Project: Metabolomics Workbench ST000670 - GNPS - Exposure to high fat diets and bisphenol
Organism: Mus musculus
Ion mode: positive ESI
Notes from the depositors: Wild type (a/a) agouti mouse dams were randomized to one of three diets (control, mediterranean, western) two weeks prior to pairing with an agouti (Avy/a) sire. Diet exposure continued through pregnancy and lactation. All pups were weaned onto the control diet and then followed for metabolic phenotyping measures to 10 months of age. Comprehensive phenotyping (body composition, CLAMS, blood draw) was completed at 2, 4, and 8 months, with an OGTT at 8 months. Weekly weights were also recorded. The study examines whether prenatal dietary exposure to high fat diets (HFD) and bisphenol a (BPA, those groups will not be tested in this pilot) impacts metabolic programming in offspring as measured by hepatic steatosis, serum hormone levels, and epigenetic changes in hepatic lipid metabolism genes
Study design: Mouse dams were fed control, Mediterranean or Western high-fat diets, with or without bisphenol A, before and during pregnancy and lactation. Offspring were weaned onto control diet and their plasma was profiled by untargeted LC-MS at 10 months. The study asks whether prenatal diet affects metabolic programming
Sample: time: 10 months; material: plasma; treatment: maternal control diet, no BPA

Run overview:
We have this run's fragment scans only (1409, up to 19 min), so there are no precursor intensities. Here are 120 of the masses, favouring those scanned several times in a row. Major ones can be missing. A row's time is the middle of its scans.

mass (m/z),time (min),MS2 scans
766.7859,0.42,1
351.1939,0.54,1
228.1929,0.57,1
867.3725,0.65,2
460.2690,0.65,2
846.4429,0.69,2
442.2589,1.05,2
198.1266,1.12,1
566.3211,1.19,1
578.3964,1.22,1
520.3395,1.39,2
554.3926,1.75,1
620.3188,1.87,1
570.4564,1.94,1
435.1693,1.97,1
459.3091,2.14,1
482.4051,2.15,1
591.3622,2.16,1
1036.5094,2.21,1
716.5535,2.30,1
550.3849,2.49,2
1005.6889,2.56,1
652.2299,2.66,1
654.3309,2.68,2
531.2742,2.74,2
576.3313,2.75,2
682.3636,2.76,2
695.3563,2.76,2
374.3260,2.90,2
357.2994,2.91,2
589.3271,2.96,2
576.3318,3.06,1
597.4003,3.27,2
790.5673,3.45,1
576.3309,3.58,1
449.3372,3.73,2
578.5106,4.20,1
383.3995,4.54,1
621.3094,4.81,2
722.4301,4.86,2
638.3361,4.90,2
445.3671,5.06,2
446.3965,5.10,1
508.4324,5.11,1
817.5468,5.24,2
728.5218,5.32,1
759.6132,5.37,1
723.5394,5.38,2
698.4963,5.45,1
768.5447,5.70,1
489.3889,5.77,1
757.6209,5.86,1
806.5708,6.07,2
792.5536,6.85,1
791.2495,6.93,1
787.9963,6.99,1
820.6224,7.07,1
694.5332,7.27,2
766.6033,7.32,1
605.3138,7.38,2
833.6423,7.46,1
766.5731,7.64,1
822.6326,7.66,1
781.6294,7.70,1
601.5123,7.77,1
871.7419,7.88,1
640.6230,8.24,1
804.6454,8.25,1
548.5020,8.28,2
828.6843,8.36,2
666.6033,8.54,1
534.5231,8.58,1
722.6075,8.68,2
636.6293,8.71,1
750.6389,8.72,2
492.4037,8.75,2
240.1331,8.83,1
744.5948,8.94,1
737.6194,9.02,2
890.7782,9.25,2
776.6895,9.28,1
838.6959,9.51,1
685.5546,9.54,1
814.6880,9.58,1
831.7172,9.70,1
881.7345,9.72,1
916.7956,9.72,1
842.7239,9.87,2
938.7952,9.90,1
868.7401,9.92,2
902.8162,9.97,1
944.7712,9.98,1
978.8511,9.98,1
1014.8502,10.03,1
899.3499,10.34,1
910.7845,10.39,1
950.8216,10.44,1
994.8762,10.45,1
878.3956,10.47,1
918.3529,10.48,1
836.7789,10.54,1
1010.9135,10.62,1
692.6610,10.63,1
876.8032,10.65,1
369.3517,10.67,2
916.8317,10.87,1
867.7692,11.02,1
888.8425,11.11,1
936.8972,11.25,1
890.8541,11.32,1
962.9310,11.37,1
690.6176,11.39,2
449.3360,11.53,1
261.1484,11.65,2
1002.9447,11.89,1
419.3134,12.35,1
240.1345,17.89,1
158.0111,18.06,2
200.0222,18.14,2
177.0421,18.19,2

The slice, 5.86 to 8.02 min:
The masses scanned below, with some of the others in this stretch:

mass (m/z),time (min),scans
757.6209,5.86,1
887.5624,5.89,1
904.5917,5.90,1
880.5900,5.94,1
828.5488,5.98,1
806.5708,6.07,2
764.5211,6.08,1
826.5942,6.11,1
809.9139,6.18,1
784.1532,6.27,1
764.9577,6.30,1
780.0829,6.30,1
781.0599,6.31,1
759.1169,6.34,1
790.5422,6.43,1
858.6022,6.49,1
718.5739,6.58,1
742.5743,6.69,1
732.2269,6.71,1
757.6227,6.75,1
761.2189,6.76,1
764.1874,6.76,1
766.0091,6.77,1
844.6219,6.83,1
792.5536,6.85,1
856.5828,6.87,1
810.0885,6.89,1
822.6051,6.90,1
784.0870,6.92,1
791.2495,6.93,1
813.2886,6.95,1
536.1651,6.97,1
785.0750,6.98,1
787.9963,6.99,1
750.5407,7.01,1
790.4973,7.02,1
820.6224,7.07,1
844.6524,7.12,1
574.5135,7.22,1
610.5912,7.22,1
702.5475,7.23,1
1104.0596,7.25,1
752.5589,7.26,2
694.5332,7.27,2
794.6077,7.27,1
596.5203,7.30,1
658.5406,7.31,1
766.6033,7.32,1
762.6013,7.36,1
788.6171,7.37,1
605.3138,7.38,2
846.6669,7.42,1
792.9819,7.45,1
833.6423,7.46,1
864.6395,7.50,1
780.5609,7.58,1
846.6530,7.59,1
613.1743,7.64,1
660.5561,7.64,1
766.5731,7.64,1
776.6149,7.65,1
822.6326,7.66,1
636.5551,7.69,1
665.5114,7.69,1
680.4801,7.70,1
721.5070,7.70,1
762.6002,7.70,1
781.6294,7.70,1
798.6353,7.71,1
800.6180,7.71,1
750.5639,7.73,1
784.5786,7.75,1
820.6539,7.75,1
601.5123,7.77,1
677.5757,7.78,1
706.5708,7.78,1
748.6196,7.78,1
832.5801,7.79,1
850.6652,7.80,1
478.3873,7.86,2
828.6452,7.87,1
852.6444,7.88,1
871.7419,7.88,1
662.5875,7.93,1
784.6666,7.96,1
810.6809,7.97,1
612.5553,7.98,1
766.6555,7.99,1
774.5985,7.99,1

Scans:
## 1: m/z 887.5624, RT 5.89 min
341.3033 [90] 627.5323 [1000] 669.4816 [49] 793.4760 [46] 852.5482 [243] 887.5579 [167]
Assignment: Ion C47H84O13P+, likely [M+H]+ of C47H83O13P; structure open. (p = 0.97) Likely class: Glycerophospholipids.

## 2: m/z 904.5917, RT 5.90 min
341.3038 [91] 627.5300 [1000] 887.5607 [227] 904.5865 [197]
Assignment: Appears at about the same time as scan 1, and the two masses fit one molecule, C47H83O13P, as [M+H]+ there and [M+NH4]+ here. PI 38:4, C47H83O13P, [M+NH4]+; phosphatidylinositol by its class-specific fragments.

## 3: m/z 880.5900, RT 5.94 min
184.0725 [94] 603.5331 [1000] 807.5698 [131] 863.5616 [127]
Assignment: Assigned ions: 863.5616 C45H84O13P+, 807.5698 C43H84O11P+, 603.5331 C39H71O4+. [M+NH4]+ of PI 36:2, C45H83O13P (rule-based lipid annotation).

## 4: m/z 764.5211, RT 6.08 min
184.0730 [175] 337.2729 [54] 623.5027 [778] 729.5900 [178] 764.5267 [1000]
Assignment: Ion formula C43H75NO8P+; adduct and structure open. (p = 0.99) Likely class: Glycerophospholipids.

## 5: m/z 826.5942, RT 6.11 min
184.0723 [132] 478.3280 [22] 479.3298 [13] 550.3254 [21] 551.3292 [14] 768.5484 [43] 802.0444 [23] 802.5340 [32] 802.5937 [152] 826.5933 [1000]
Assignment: Best ion formula, uncertain: C46H85NO9P+. (p = 0.73) Likely class: Glycerophospholipids.

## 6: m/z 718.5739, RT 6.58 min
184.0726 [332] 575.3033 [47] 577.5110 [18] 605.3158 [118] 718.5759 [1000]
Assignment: Level 3: PC O-32:1 | C40H80NO7P | [M+H]+.

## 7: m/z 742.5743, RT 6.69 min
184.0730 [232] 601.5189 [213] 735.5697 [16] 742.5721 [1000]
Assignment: ether phosphatidylcholine; PC O-34:3; C42H80NO7P; [M+H]+.

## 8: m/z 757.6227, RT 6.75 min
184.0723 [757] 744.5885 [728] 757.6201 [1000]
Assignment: Ion C43H86N2O6P+, likely [M+H]+ of C43H85N2O6P; structure open. (p = 1.00) Likely class: Sphingolipids.

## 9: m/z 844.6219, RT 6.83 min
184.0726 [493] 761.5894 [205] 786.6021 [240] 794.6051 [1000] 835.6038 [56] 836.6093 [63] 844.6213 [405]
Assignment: Peaks explained: 794.6051 C46H85NO7P+, 184.0726 C5H15NO4P+. Tentatively the lipid PC O-42:8 (C50H86NO7P, [M+H]+). (p = 0.61)

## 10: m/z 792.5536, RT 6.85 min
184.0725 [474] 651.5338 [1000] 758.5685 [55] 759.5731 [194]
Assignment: Ion formula C45H79NO8P+; adduct and structure open. (p = 0.92) Likely class: Glycerophospholipids.

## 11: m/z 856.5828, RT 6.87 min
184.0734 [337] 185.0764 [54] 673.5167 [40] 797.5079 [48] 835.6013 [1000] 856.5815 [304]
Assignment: Ion formula C48H84NNaO8P+; adduct and structure open. This scan alone may not settle the call. Some main peaks are unassigned, so the spectrum may be mixed.

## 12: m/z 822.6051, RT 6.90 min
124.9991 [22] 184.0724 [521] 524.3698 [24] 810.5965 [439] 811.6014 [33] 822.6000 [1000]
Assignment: Assigned product ions: 524.3698 C26H55NO7P+, 184.0724 C5H15NO4P+, 124.9991 C2H6O4P+. Ion formula C47H85NO8P+; adduct and structure open. (p = 0.99) Likely class: Glycerophospholipids.

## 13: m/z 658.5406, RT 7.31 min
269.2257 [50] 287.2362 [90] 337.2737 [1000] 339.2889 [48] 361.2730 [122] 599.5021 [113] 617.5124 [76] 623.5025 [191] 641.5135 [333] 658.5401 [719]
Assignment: DG 18:2_20:4, C41H68O5, [M+NH4]+; diacylglycerol by its class-specific fragments.

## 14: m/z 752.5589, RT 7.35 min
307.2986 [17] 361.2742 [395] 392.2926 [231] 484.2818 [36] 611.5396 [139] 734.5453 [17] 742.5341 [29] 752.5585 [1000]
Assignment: Lipid PE O-38:5 (C43H78NO7P, [M+H]+); chains and positions are not fixed. (p = 0.99)

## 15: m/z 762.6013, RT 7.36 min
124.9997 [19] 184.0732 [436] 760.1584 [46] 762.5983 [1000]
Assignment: Level 3: PC 34:0 | C42H84NO8P | [M+H]+. Sum composition; the individual chains are not resolved.

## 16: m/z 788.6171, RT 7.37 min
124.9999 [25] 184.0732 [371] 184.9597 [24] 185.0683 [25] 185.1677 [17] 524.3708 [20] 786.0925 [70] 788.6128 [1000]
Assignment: PC 36:1, C44H86NO8P, [M+H]+; phosphatidylcholine by its class-specific fragments.

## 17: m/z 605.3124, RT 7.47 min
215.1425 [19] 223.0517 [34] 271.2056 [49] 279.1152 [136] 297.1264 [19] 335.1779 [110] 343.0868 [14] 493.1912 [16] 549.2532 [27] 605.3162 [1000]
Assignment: Fragments: 335.1779 C19H28O3P+, 271.2056 C19H27O+, 223.0517 C11H12O3P+, 215.1425 C15H19O+. Putatively Bis (2,4-di-tert-butylphenyl) pentaerythritol diphosphite (C33H50O6P2, [M+H]+): CC(C)(C)c1ccc(OP2OCC3(CO2)COP(Oc2ccc(C(C)(C)C)cc2C(C)(C)C)OC3)c(C(C)(C)C)c1

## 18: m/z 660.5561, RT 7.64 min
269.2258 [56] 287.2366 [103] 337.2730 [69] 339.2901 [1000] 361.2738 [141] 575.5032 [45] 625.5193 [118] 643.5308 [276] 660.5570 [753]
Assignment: Assigned product ions: 643.5308 C41H71O5+, 625.5193 C41H69O4+, 361.2738 C23H37O3+, 339.2901 C21H39O3+. The fragments point to diacylglycerol: DG 18:1_20:4, C41H70O5, [M+NH4]+.

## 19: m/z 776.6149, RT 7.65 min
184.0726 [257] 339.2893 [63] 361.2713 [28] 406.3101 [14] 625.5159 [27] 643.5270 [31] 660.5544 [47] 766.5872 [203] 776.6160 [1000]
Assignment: Lipid: PC 35:0 (C43H86NO8P, [M+H]+).

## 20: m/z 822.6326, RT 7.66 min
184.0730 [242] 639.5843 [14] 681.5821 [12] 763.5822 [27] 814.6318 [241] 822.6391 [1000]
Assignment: ether phosphatidylcholine; PC O-40:5; C48H88NO7P; [M+H]+.

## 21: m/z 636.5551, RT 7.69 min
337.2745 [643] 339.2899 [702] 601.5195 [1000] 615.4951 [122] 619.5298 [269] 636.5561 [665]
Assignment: Fragment formulas: 619.5298 C39H71O5+, 601.5195 C39H69O4+, 339.2899 C21H39O3+, 337.2745 C21H37O3+. DG 18:1_18:2, C39H70O5, [M+NH4]+; diacylglycerol by its class-specific fragments. Double-bond positions are not determined.

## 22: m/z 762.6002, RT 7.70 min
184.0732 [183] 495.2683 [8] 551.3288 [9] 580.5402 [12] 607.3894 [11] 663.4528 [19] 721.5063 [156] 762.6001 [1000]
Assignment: PC 34:0, C42H84NO8P, [M+H]+; phosphatidylcholine by its class-specific fragments.

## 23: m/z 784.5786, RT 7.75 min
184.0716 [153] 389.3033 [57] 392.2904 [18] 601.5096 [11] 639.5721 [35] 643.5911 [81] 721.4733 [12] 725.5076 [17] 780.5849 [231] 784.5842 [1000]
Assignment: Elutes with scan 22, and the two masses fit one molecule, C42H84NO8P, as [M+H]+ there and [M+Na]+ here. Without that clue: Best ion formula, uncertain: C44H81NO8P+. The selected precursor is its M+2 isotope peak. (p = 0.59)

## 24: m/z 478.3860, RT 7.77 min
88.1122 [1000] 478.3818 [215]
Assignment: Best ion formula, uncertain: C29H52NO4+. This scan alone may not settle the call. (p = 0.65)

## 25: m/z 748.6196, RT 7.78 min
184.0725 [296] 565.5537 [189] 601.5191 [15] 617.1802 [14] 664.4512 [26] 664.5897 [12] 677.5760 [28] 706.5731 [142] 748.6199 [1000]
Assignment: Level 3: PC O-34:0 | C42H86NO7P | [M+H]+.

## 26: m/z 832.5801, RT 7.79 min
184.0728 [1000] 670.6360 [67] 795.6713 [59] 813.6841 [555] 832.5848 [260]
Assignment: Best ion formula, uncertain: C48H83NO8P+. This scan alone may not settle the call. (p = 0.69)

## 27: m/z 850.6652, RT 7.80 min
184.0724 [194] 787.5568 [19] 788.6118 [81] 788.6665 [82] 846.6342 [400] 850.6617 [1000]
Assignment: Best ion formula, uncertain: C50H93NO7P+.

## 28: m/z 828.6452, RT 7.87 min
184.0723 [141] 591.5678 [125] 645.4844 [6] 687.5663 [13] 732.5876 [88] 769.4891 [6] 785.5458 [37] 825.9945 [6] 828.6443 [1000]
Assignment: Best ion formula, uncertain: C47H91NO8P+. (p = 0.72)

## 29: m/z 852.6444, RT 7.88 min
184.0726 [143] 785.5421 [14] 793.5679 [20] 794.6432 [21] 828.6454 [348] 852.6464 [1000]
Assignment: Peaks explained: 793.5679 C46H82O8P+, 184.0726 C5H15NO4P+. Best ion formula, uncertain: C49H91NO8P+.

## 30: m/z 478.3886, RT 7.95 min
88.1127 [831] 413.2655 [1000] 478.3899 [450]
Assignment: Best ion formula, uncertain: C29H52NO4+. This scan alone may not settle the call.

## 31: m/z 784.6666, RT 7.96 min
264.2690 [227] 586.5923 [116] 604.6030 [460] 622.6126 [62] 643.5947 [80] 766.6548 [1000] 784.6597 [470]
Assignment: Fragment formulas: 766.6548 C46H88NO7+, 622.6126 C40H80NO3+, 604.6030 C40H78NO2+, 586.5923 C40H76NO+, 264.2690 C18H34N+. Ion C46H90NO8+, likely [M+H]+ of C46H89NO8; structure open. (p = 1.00) Likely class: Sphingolipids.

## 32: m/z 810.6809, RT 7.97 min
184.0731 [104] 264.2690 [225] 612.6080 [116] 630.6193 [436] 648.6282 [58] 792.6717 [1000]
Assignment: Neutral losses: H2O to 792.6717, C6H12O6 to 630.6193. Tentatively the lipid HexCer 42:2;O2 (C48H91NO8, [M+H]+). (p = 0.55)

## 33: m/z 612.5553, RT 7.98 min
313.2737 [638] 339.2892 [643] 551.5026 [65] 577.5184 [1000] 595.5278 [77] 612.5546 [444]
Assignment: Level 3: DG 16:0_18:1 | C37H70O5 | [M+NH4]+.

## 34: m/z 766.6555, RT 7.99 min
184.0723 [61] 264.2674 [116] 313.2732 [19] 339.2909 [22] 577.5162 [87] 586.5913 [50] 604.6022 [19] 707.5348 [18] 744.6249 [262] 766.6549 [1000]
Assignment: Comes out with scan 31, and together they fit one molecule, C46H89NO8, as [M+H]+ there and [M+H-H2O]+ here. The ion is then C46H88NO7+.

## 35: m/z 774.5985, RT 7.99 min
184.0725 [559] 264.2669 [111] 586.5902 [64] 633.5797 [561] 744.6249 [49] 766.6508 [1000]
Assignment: Neutral losses: C2H8NO4P to 633.5797. Fragments: 633.5797 C41H77O4+, 586.5902 C40H76NO+, 264.2669 C18H34N+, 184.0725 C5H15NO4P+. Ion formula C43H85NO8P+; adduct and structure open. (p = 0.97) Likely class: Glycerophospholipids.

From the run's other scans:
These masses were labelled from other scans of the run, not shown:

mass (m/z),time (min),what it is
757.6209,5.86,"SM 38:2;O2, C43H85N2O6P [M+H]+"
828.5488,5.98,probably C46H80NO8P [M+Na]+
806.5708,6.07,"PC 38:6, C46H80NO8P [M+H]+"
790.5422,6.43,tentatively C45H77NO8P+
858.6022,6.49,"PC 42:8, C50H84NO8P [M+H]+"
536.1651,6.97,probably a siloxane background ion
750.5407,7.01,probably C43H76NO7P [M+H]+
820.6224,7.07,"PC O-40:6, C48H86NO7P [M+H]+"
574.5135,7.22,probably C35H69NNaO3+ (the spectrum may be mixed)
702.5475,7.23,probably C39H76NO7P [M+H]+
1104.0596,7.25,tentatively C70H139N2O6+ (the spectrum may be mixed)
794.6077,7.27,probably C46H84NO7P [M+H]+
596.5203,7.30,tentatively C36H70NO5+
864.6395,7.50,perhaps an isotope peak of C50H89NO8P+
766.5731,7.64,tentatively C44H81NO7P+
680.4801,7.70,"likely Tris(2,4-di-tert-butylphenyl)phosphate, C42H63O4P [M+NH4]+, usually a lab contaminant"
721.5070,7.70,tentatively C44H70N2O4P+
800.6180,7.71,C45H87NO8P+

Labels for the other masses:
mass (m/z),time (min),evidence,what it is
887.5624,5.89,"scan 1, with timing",probably [M+H]+ of the molecule that gives 904.5917 (PI 38:4)
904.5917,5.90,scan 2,"PI 38:4, C47H83O13P [M+NH4]+"
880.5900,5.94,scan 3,"PI 36:2, C45H83O13P [M+NH4]+"
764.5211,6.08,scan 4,C43H75NO8P+
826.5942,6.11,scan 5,tentatively C46H85NO9P+
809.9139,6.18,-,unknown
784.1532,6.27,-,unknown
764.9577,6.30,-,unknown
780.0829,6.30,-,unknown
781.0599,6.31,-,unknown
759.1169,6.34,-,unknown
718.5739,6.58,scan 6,"PC O-32:1, C40H80NO7P [M+H]+"
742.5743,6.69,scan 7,"PC O-34:3, C42H80NO7P [M+H]+"
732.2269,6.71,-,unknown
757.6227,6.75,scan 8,probably C43H85N2O6P [M+H]+
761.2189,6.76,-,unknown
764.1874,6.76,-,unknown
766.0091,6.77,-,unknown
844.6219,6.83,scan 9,"tentatively PC O-42:8, C50H86NO7P [M+H]+"
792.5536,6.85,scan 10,C45H79NO8P+
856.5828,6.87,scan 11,probably C48H84NNaO8P+ (the spectrum may be mixed)
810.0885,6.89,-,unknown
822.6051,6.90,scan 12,C47H85NO8P+
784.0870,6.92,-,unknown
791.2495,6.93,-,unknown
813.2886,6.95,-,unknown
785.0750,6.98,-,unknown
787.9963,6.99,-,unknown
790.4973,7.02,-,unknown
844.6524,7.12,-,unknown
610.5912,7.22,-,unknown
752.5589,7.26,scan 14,"PE O-38:5, C43H78NO7P [M+H]+"
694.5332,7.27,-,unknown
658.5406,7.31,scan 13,"DG 18:2_20:4, C41H68O5 [M+NH4]+"
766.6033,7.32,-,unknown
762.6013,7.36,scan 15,"PC 34:0, C42H84NO8P [M+H]+"
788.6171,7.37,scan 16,"PC 36:1, C44H86NO8P [M+H]+"
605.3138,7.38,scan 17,"putatively Bis (2,4-di-tert-butylphenyl) pentaerythritol diphosphite, C33H50O6P2 [M+H]+, usually a lab contaminant"
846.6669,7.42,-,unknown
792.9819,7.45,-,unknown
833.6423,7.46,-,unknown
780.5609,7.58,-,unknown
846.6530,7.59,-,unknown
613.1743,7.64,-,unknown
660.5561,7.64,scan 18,"DG 18:1_20:4, C41H70O5 [M+NH4]+"
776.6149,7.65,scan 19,"PC 35:0, C43H86NO8P [M+H]+"
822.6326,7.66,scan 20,"PC O-40:5, C48H88NO7P [M+H]+"
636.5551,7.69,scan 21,"DG 18:1_18:2, C39H70O5 [M+NH4]+"
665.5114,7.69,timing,probably [M+Na]+ of the molecule that gives 660.5561 (DG 18:1_20:4)
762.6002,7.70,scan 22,"PC 34:0, C42H84NO8P [M+H]+"
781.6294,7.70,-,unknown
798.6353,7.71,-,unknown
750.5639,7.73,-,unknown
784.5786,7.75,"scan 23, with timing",probably [M+Na]+ of the molecule that gives 762.6002 (PC 34:0)
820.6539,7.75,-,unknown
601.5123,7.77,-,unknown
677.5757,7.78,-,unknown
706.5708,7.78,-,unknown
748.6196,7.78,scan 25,"PC O-34:0, C42H86NO7P [M+H]+"
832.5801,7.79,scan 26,tentatively C48H83NO8P+
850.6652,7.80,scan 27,tentatively C50H93NO7P+
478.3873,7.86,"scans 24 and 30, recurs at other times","tentatively C29H52NO4+ (perhaps background, or a peak's tail)"
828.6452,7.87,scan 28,tentatively C47H91NO8P+
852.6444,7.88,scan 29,tentatively C49H91NO8P+
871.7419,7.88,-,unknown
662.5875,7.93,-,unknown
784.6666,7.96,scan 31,probably C46H89NO8 [M+H]+
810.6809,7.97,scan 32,"tentatively HexCer 42:2;O2, C48H91NO8 [M+H]+"
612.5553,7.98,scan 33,"DG 16:0_18:1, C37H70O5 [M+NH4]+"
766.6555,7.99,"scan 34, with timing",probably [M+H-H2O]+ of the molecule that gives 784.6666 (C46H89NO8)
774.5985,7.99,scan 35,C43H85NO8P+

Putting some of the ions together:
- At 5.90 min, 2 masses probably come from one molecule, PI 38:4 (C47H83O13P): 904.5917 [M+NH4]+ and 887.5624 [M+H]+.
- At 7.64 min, 2 masses probably come from one molecule, DG 18:1_20:4 (C41H70O5): 660.5561 [M+NH4]+ and 665.5114 [M+Na]+.
- At 7.70 min, 2 masses probably come from one molecule, PC 34:0 (C42H84NO8P): 762.6002 [M+H]+ and 784.5786 [M+Na]+.
- At 7.96 min, 2 masses probably come from one molecule, C46H89NO8: 784.6666 [M+H]+ and 766.6555 [M+H-H2O]+.